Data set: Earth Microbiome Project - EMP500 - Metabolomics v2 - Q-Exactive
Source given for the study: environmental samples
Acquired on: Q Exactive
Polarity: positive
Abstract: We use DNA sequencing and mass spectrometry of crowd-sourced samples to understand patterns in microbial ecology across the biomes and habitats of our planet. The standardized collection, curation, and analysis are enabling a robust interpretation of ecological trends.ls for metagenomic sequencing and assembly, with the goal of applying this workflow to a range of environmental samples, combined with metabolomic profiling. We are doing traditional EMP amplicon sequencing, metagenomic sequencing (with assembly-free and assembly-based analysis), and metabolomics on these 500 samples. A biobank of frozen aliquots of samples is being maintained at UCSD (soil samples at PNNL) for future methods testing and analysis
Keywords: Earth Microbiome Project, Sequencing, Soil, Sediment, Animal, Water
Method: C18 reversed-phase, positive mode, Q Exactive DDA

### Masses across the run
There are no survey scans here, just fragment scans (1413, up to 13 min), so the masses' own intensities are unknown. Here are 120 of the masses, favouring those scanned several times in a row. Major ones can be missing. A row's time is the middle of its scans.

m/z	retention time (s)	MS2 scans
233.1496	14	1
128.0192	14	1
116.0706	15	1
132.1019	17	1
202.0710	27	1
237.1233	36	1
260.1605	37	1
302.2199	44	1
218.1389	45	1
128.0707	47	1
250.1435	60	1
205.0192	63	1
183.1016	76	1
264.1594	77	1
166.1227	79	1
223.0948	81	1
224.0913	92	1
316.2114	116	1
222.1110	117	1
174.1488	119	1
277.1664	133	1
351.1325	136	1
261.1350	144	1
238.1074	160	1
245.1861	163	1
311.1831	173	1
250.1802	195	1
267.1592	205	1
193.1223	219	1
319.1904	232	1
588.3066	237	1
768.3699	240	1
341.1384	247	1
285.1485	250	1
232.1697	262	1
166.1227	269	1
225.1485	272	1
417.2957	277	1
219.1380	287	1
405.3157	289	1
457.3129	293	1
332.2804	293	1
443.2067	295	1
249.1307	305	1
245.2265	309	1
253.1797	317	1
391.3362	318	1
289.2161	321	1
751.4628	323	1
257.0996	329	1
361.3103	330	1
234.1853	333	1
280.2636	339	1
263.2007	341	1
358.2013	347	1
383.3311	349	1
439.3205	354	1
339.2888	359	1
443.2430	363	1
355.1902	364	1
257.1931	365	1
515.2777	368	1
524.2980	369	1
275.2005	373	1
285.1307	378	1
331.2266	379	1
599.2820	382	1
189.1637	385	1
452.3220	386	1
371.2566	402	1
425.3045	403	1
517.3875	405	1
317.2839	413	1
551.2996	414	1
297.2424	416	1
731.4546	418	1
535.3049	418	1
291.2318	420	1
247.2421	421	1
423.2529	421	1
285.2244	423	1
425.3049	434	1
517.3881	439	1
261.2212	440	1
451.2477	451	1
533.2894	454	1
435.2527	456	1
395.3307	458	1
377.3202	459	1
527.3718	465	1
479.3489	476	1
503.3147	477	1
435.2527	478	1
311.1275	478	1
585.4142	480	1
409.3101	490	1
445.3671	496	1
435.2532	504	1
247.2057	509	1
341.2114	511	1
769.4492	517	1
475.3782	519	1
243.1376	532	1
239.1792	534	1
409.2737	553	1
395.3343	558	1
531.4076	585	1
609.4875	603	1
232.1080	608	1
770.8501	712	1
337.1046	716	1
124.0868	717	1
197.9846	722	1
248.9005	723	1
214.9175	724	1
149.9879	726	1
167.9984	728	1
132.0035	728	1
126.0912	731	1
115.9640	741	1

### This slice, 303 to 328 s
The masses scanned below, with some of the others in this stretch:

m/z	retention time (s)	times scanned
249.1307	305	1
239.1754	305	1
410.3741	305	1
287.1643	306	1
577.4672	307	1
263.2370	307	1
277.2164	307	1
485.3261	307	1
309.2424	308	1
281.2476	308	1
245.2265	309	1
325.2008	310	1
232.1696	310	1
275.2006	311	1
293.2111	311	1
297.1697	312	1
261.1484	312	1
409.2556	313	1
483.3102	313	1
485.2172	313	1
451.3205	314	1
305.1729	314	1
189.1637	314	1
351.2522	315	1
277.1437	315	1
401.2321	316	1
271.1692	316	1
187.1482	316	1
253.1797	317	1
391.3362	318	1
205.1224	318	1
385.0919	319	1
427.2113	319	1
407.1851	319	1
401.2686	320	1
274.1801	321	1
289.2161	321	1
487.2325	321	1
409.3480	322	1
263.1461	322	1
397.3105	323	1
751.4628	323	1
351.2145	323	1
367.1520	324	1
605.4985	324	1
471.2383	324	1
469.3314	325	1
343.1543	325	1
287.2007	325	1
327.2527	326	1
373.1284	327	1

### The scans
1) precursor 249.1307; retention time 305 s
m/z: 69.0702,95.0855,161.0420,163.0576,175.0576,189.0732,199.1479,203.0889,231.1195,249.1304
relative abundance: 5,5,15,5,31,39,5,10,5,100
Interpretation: Composition C15H21OS+; not identified further.

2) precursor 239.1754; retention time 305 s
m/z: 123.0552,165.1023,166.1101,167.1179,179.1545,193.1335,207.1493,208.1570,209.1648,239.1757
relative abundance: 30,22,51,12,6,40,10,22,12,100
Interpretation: Fragment formulas: 193.1335 C11H17N2O+, 165.1023 C9H13N2O+, 123.0552 C6H7N2O+. Likely formula C13H22N2O2 ([M+H]+, ion C13H23N2O2+).
Structure candidates for C13H22N2O2 [M+H]+, most likely first: 1-methoxy-3,6-bis(2-methylpropyl)pyrazin-2-one, COn1c(CC(C)C)cnc(CC(C)C)c1=O, p=0.36 | something else, p=0.64

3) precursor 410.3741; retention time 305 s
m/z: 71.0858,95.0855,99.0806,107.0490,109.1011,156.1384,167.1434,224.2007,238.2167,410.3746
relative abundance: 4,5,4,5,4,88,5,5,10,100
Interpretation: Fragments: 238.2167 C15H28NO+, 224.2007 C14H26NO+, 167.1434 C11H19O+, 156.1384 C9H18NO+, 107.0490 C7H7O+, 95.0855 C7H11+. Best ion formula, uncertain: C24H48N3O2+.

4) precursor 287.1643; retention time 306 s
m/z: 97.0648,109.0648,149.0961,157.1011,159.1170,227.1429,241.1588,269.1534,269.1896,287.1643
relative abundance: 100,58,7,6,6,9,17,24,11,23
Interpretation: Fragments: 269.1534 C18H21O2+, 241.1588 C17H21O+, 109.0648 C7H9O+, 97.0648 C6H9O+. Likely formula C18H22O3 ([M+H]+, ion C18H23O3+). Likely class: Steroids and steroid derivatives.

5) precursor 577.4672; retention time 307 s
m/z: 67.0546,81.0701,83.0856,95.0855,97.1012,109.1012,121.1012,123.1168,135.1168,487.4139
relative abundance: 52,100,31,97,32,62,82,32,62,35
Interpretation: Assigned product ions: 109.1012 C8H13+, 95.0855 C7H11+, 81.0701 C6H9+. Likely formula C32H64O8 ([M+H]+, ion C32H65O8+).
Structure candidates for C32H64O8 [M+H]+, most likely first: OCC1(CO)CCCCCCCCCCCCCCCCCCCCC(CO)(CO)C(CO)(CO)C1(CO)CO, p=0.21 | cyclodotriacontane-1,1,2,2,3,3,4,4-octol, OC1(O)CCCCCCCCCCCCCCCCCCCCCCCCCCCCC(O)(O)C(O)(O)C1(O)O, p=0.07 | something else, p=0.72

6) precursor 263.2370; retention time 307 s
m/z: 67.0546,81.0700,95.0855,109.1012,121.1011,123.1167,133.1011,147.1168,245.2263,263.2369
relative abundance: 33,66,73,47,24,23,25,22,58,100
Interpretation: Fragments: 95.0855 C7H11+, 81.0700 C6H9+. Composition C18H31O+; not identified further. Likely class: Fatty Acyls.

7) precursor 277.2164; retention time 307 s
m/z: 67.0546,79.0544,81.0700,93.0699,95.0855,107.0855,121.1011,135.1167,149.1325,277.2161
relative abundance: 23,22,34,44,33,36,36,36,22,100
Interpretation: Peaks explained: 107.0855 C8H11+, 93.0699 C7H9+, 81.0700 C6H9+. Composition C18H29O2+; not identified further.

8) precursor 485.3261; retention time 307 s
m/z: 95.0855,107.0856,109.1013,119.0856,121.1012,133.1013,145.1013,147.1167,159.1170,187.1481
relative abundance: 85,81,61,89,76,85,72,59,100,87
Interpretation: Assigned ions: 187.1481 C14H19+, 119.0856 C9H11+, 95.0855 C7H11+. Level 3: related to the [M+H]+ ion of a known compound, CC1(C(=O)O)CCC2(C)CCC3(C)C(=C2C1)CC(=O)C1C2(C)CCC(=O)C(C)(C)C2CCC13C, with +O (+15.9949 Da). Formula C30H44O5, [M+H]+. Probably an extra oxygen (hydroxylated or oxidized form); the site is not known. The scaffold is a hypothesis.

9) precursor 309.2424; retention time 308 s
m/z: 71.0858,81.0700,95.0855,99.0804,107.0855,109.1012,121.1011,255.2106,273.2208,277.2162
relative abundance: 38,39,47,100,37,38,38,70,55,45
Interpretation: Assigned product ions: 273.2208 C19H29O+, 255.2106 C19H27+, 99.0804 C6H11O+, 95.0855 C7H11+. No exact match. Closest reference: FA 18:1;O2 ([M+H-H2O]+ 297.2424), shifted by +12.0000 (+C). Ion formula C19H33O3+. Treat the relationship as a lead only.

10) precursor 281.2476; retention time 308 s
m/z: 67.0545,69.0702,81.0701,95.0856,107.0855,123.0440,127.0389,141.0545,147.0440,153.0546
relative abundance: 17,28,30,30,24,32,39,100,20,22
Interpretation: Assigned product ions: 107.0855 C8H11+, 95.0856 C7H11+, 81.0701 C6H9+, 69.0702 C5H9+, 67.0545 C5H7+. Composition C18H33O2+; not identified further.

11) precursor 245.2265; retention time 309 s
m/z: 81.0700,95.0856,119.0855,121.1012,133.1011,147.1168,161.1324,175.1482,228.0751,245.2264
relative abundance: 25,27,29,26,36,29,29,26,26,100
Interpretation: Peaks explained: 161.1324 C12H17+, 119.0855 C9H11+, 95.0856 C7H11+. Composition C18H29+; not identified further.

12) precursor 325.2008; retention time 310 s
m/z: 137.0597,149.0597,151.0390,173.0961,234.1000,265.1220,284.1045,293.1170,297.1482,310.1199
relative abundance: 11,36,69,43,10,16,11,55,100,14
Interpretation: Composition C18H29O5+; not identified further. A better scan would help confirm this.

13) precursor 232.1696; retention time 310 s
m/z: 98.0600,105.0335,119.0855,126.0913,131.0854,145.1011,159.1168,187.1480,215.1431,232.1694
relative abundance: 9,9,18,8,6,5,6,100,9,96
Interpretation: Assigned product ions: 187.1480 C14H19+, 119.0855 C9H11+. Composition C15H22NO+; not identified further.

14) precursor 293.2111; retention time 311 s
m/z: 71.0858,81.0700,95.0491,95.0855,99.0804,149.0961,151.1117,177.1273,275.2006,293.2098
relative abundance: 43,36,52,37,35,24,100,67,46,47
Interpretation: Assigned ions: 177.1273 C12H17O+, 151.1117 C10H15O+. Composition C18H29O3+; not identified further.

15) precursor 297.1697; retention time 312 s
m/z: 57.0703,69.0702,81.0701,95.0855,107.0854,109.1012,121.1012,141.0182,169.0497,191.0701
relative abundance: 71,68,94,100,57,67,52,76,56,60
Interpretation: Assigned product ions: 141.0182 C6H5O4+, 109.1012 C8H13+, 95.0855 C7H11+, 81.0701 C6H9+, 69.0702 C5H9+, 57.0703 C4H9+. Likely formula C16H24O5 ([M+H]+, ion C16H25O5+).

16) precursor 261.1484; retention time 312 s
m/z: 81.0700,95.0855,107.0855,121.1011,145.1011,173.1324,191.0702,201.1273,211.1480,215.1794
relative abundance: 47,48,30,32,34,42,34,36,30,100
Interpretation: Assigned ions: 201.1273 C14H17O+, 173.1324 C13H17+, 95.0855 C7H11+, 81.0700 C6H9+. Composition C16H21O3+; not identified further.

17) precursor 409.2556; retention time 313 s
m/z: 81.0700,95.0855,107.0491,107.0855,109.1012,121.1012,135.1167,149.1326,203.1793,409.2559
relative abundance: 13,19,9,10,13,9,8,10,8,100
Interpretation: Best ion formula, uncertain: C21H38NaO6+. Another ion of the same compound would help confirm this.

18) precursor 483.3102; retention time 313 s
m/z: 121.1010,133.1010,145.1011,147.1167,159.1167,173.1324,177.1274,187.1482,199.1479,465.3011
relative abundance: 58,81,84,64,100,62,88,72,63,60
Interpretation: Assigned ions: 187.1482 C14H19+, 177.1274 C12H17O+. Level 3: related to the [M+H]+ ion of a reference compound, CC1(C(=O)O)CCC2(C)CCC3(C)C(=C2C1)CC(=O)C1C2(C)CCC(=O)C(C)(C)C2CCC13C, with +O -H2 (+13.9793 Da). So [M+H]+ of C30H42O5. The scaffold is a hypothesis.

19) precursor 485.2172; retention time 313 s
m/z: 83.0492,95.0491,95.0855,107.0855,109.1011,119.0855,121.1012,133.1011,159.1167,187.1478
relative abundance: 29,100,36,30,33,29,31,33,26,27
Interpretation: Fragment formulas: 109.1011 C8H13+, 95.0855 C7H11+, 95.0491 C6H7O+. Best ion formula, uncertain: C27H33O8+.

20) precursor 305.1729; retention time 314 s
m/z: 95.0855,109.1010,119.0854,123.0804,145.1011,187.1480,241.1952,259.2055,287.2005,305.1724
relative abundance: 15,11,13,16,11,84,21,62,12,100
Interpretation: Composition C16H26NaO4+; not identified further. Another ion of the same compound would help confirm this.

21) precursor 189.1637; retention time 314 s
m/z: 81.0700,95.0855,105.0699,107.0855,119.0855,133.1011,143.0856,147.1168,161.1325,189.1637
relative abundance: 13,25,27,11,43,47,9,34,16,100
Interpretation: Fragment formulas: 161.1325 C12H17+, 119.0855 C9H11+, 105.0699 C8H9+, 95.0855 C7H11+. Composition C14H21+; not identified further.

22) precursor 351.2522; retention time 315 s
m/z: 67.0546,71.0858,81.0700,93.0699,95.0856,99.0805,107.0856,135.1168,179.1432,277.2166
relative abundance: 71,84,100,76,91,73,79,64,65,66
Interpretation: Peaks explained: 95.0856 C7H11+, 81.0700 C6H9+, 71.0858 C5H11+. Composition C21H35O4+; not identified further.

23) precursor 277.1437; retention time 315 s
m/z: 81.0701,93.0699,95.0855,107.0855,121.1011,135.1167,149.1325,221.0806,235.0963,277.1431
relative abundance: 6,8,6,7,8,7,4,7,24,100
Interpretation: Peaks explained: 235.0963 C13H15O4+, 221.0806 C12H13O4+, 107.0855 C8H11+, 93.0699 C7H9+. Best ion formula, uncertain: C16H21O4+.

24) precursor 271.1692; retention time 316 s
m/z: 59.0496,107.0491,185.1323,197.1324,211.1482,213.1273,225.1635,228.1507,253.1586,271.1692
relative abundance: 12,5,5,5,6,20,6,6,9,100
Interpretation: Assigned ions: 253.1586 C18H21O+, 213.1273 C15H17O+, 59.0496 C3H7O+. Composition C18H23O2+; not identified further.

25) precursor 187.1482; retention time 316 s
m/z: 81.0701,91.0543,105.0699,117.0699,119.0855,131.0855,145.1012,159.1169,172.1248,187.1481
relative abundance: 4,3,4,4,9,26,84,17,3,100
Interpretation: Peaks explained: 131.0855 C10H11+, 119.0855 C9H11+, 117.0699 C9H9+. Composition C14H19+; not identified further.

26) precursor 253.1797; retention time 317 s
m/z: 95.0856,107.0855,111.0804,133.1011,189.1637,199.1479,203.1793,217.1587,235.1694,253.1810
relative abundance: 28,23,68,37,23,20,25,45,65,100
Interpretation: Assigned product ions: 235.1694 C15H23O2+, 217.1587 C15H21O+, 111.0804 C7H11O+. Composition C15H25O3+; not identified further.

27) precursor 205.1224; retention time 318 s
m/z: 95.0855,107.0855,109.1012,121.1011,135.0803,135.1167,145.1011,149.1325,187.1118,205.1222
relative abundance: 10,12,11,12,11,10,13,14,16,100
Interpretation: Fragments: 187.1118 C13H15O+, 149.1325 C11H17+, 135.0803 C9H11O+, 109.1012 C8H13+, 107.0855 C8H11+, 95.0855 C7H11+. Composition C13H17O2+; not identified further.

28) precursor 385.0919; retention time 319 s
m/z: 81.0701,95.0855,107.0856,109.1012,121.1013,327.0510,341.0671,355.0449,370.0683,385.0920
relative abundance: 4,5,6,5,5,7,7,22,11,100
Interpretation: Assigned ions: 355.0449 C18H11O8+, 107.0856 C8H11+, 81.0701 C6H9+. Best ion formula, uncertain: C20H17O8+.

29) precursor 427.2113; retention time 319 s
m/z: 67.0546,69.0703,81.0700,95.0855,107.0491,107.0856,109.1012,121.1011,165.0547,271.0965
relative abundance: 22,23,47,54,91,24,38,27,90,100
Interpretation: Fragments: 271.0965 C16H15O4+, 165.0547 C9H9O3+, 107.0491 C7H7O+, 95.0855 C7H11+. Composition C25H31O6+; not identified further.

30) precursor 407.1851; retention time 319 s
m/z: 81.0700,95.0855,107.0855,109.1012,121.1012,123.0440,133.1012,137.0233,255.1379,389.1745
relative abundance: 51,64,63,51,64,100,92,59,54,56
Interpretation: Assigned ions: 389.1745 C25H25O4+, 255.1379 C17H19O2+, 137.0233 C7H5O3+, 123.0440 C7H7O2+, 107.0855 C8H11+, 95.0855 C7H11+. Best ion formula, uncertain: C25H27O5+.

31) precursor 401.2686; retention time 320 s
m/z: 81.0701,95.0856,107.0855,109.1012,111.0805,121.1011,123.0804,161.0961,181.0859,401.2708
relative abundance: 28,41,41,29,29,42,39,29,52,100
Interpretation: Assigned product ions: 181.0859 C10H13O3+, 107.0855 C8H11+. Likely formula C25H36O4 ([M+H]+, ion C25H37O4+).
Structure candidates for C25H36O4 [M+H]+, most likely first: CC(=CC=CC(C)CC1OC(=O)C(C)=C1O)CCCC(C)CCCc1ccoc1, p=0.35 | CC(C(=O)O)C1CCC2(C)C3C(=O)C=C4C(CCC(=O)C4(C)C)C3(C)CCC12C, p=0.10 | something else, p=0.55

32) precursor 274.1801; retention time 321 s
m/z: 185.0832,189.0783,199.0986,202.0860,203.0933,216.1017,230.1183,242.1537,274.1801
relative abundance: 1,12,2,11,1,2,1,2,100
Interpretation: Peaks explained: 242.1537 C16H20NO+, 230.1183 C14H16NO2+, 216.1017 C13H14NO2+, 202.0860 C12H12NO2+. Likely formula C17H23NO2 ([M+H]+, ion C17H24NO2+). Likely class: Quinolines and derivatives.
Structure candidates for C17H23NO2 [M+H]+, most likely first: 2-heptyl-6-methoxy-1H-quinolin-4-one, CCCCCCCc1cc(=O)c2cc(OC)ccc2[nH]1, p=0.08 | 2-heptyl-7-methoxy-1H-quinolin-4-one, CCCCCCCc1cc(=O)c2ccc(OC)cc2[nH]1, p=0.08 | CCCCCCCc1[nH]c2ccccc2c(=O)c1OC (in silico), p=0.07 | CCCCCCc1[nH]c2cccc(OC)c2c(=O)c1C (in silico), p=0.03 | something else, p=0.74

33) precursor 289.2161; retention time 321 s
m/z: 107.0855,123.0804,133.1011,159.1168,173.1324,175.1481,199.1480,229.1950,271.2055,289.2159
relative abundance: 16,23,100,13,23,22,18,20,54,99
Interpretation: Fragment formulas: 271.2055 C19H27O+, 123.0804 C8H11O+. Composition C19H29O2+; not identified further.

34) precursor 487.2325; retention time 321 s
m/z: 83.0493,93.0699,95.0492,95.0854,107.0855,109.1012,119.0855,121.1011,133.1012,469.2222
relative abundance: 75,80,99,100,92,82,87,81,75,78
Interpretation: Fragments: 95.0854 C7H11+, 95.0492 C6H7O+. Composition C27H35O8+; not identified further.

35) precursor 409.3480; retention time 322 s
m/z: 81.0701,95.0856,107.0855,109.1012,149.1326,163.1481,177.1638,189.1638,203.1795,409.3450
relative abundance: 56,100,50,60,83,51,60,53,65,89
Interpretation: Assigned product ions: 203.1795 C15H23+, 149.1326 C11H17+, 95.0856 C7H11+. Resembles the [M+H-H2O]+ spectrum of Katonic acid methyl ester (COC(=O)C1(C)CCC2(C)CCC3(C)C(=CCC4C5(C)CCC(O)C(C)(C)C5CCC43C)C2C1, m/z 453.3727); the precursor differs by -C2H4O. Ion formula C29H45O+. The scaffold is a hypothesis.

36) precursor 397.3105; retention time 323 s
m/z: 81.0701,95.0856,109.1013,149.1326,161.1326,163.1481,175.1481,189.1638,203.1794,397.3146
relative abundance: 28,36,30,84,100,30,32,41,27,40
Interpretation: Peaks explained: 161.1326 C12H17+, 149.1326 C11H17+. Composition C27H41O2+; not identified further.

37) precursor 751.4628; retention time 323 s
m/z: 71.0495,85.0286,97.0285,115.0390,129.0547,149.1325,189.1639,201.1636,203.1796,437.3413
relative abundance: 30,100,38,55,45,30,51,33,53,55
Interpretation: Putatively alpha-Hederin (C41H66O12, [M+H]+): CC1OC(OC2C(OC3CCC4(C)C(CCC5(C)C4CC=C4C6CC(C)(C)CCC6(C(=O)O)CCC45C)C3(C)CO)OCC(O)C2O)C(O)C(O)C1O Regioisomers cannot be ruled out by MS2.

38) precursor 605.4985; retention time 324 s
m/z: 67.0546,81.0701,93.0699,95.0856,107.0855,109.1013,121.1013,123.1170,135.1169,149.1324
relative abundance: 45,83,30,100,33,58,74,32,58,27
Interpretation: Assigned ions: 109.1013 C8H13+, 95.0856 C7H11+, 81.0701 C6H9+. Likely formula C34H68O8 ([M+H]+, ion C34H69O8+).

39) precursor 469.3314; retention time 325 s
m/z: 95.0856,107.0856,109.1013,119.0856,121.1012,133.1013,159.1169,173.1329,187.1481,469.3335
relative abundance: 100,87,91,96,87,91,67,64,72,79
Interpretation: Fragment formulas: 119.0856 C9H11+, 109.1013 C8H13+, 107.0856 C8H11+, 95.0856 C7H11+. Likely formula C30H44O4 ([M+H]+, ion C30H45O4+). Likely class: Prenol lipids.
Structure candidates for C30H44O4 [M+H]+, most likely first: CC1(C(=O)O)CCC2(C)CCC3(C)C(=C2C1)CC(=O)C1C2(C)CCC(=O)C(C)(C)C2CCC13C, p=0.07 | CC1(C)CCC23CCC4(C)C(CCC5C6(C)CC(=O)C(=O)C(C)(C)C6CCC54C)C2C1OC3=O, p=0.03 | something else, p=0.90

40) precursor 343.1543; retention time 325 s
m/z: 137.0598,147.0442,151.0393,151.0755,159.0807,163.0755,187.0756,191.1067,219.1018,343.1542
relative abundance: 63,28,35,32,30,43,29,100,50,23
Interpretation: Composition C20H23O5+; not identified further.

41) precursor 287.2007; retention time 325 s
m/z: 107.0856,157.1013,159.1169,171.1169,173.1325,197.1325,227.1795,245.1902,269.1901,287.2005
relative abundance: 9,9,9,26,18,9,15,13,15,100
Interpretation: Peaks explained: 269.1901 C19H25O+, 227.1795 C17H23+, 173.1325 C13H17+, 171.1169 C13H15+. Composition C19H27O2+; not identified further.
Structure candidates, most likely first: CC1CC2=CC(=O)CCC2C2CCC3(C)C(=O)CCC3C12 as [M+H]+, p=0.07 | CC12CCC3C(CC=C4CCCC(=O)C43C)C1CCC2=O as [M+H]+, p=0.07 | 11-Ketodihydrotestosterone, CC12CC(=O)C3C(CCC4CC(=O)CCC43C)C1CCC2O as [M+H-H2O]+, p=0.03 | something else, p=0.83

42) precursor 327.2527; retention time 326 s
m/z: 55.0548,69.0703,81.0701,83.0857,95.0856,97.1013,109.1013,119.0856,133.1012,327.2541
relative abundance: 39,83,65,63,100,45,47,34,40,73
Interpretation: Assigned product ions: 95.0856 C7H11+, 83.0857 C6H11+, 81.0701 C6H9+, 69.0703 C5H9+. Composition C19H35O4+; not identified further.

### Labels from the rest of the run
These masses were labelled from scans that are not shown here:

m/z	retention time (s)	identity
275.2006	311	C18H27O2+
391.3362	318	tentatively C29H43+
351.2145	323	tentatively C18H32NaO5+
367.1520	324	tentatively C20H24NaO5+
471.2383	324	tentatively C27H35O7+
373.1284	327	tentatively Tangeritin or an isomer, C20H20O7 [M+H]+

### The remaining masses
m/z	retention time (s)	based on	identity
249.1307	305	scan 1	C15H21OS+
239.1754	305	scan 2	probably C13H22N2O2 [M+H]+
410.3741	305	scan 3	tentatively C24H48N3O2+
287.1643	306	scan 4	probably C18H22O3 [M+H]+
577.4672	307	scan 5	probably C32H64O8 [M+H]+
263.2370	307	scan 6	C18H31O+
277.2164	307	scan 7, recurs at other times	C18H29O2+ (perhaps background, or a peak's tail)
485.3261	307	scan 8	probably C30H44O5 [M+H]+
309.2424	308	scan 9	C19H33O3+
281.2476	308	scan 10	C18H33O2+
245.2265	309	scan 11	C18H29+
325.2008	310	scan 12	probably C18H29O5+
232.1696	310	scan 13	C15H22NO+
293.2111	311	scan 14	C18H29O3+
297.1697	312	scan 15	probably C16H24O5 [M+H]+
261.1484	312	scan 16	C16H21O3+
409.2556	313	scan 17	tentatively C21H38NaO6+
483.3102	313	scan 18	probably C30H42O5 [M+H]+
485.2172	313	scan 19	tentatively C27H33O8+
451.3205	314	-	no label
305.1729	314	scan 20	probably C16H26NaO4+
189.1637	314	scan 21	C14H21+
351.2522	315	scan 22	C21H35O4+
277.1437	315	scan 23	tentatively C16H21O4+
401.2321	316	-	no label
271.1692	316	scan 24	C18H23O2+
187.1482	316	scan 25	C14H19+
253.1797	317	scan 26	C15H25O3+
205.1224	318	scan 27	C13H17O2+
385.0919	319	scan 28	tentatively C20H17O8+
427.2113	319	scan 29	C25H31O6+
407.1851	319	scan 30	tentatively C25H27O5+
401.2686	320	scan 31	probably C25H36O4 [M+H]+
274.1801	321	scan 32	probably C17H23NO2 [M+H]+
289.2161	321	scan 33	C19H29O2+
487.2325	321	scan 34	C27H35O8+
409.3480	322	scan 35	C29H45O+
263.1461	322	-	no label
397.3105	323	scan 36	C27H41O2+
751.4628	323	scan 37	putatively alpha-Hederin or an isomer, C41H66O12 [M+H]+
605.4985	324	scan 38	probably C34H68O8 [M+H]+
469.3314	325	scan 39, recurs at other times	probably C30H44O4 [M+H]+ (perhaps background, or a peak's tail)
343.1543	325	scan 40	C20H23O5+
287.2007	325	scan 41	C19H27O2+
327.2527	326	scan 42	C19H35O4+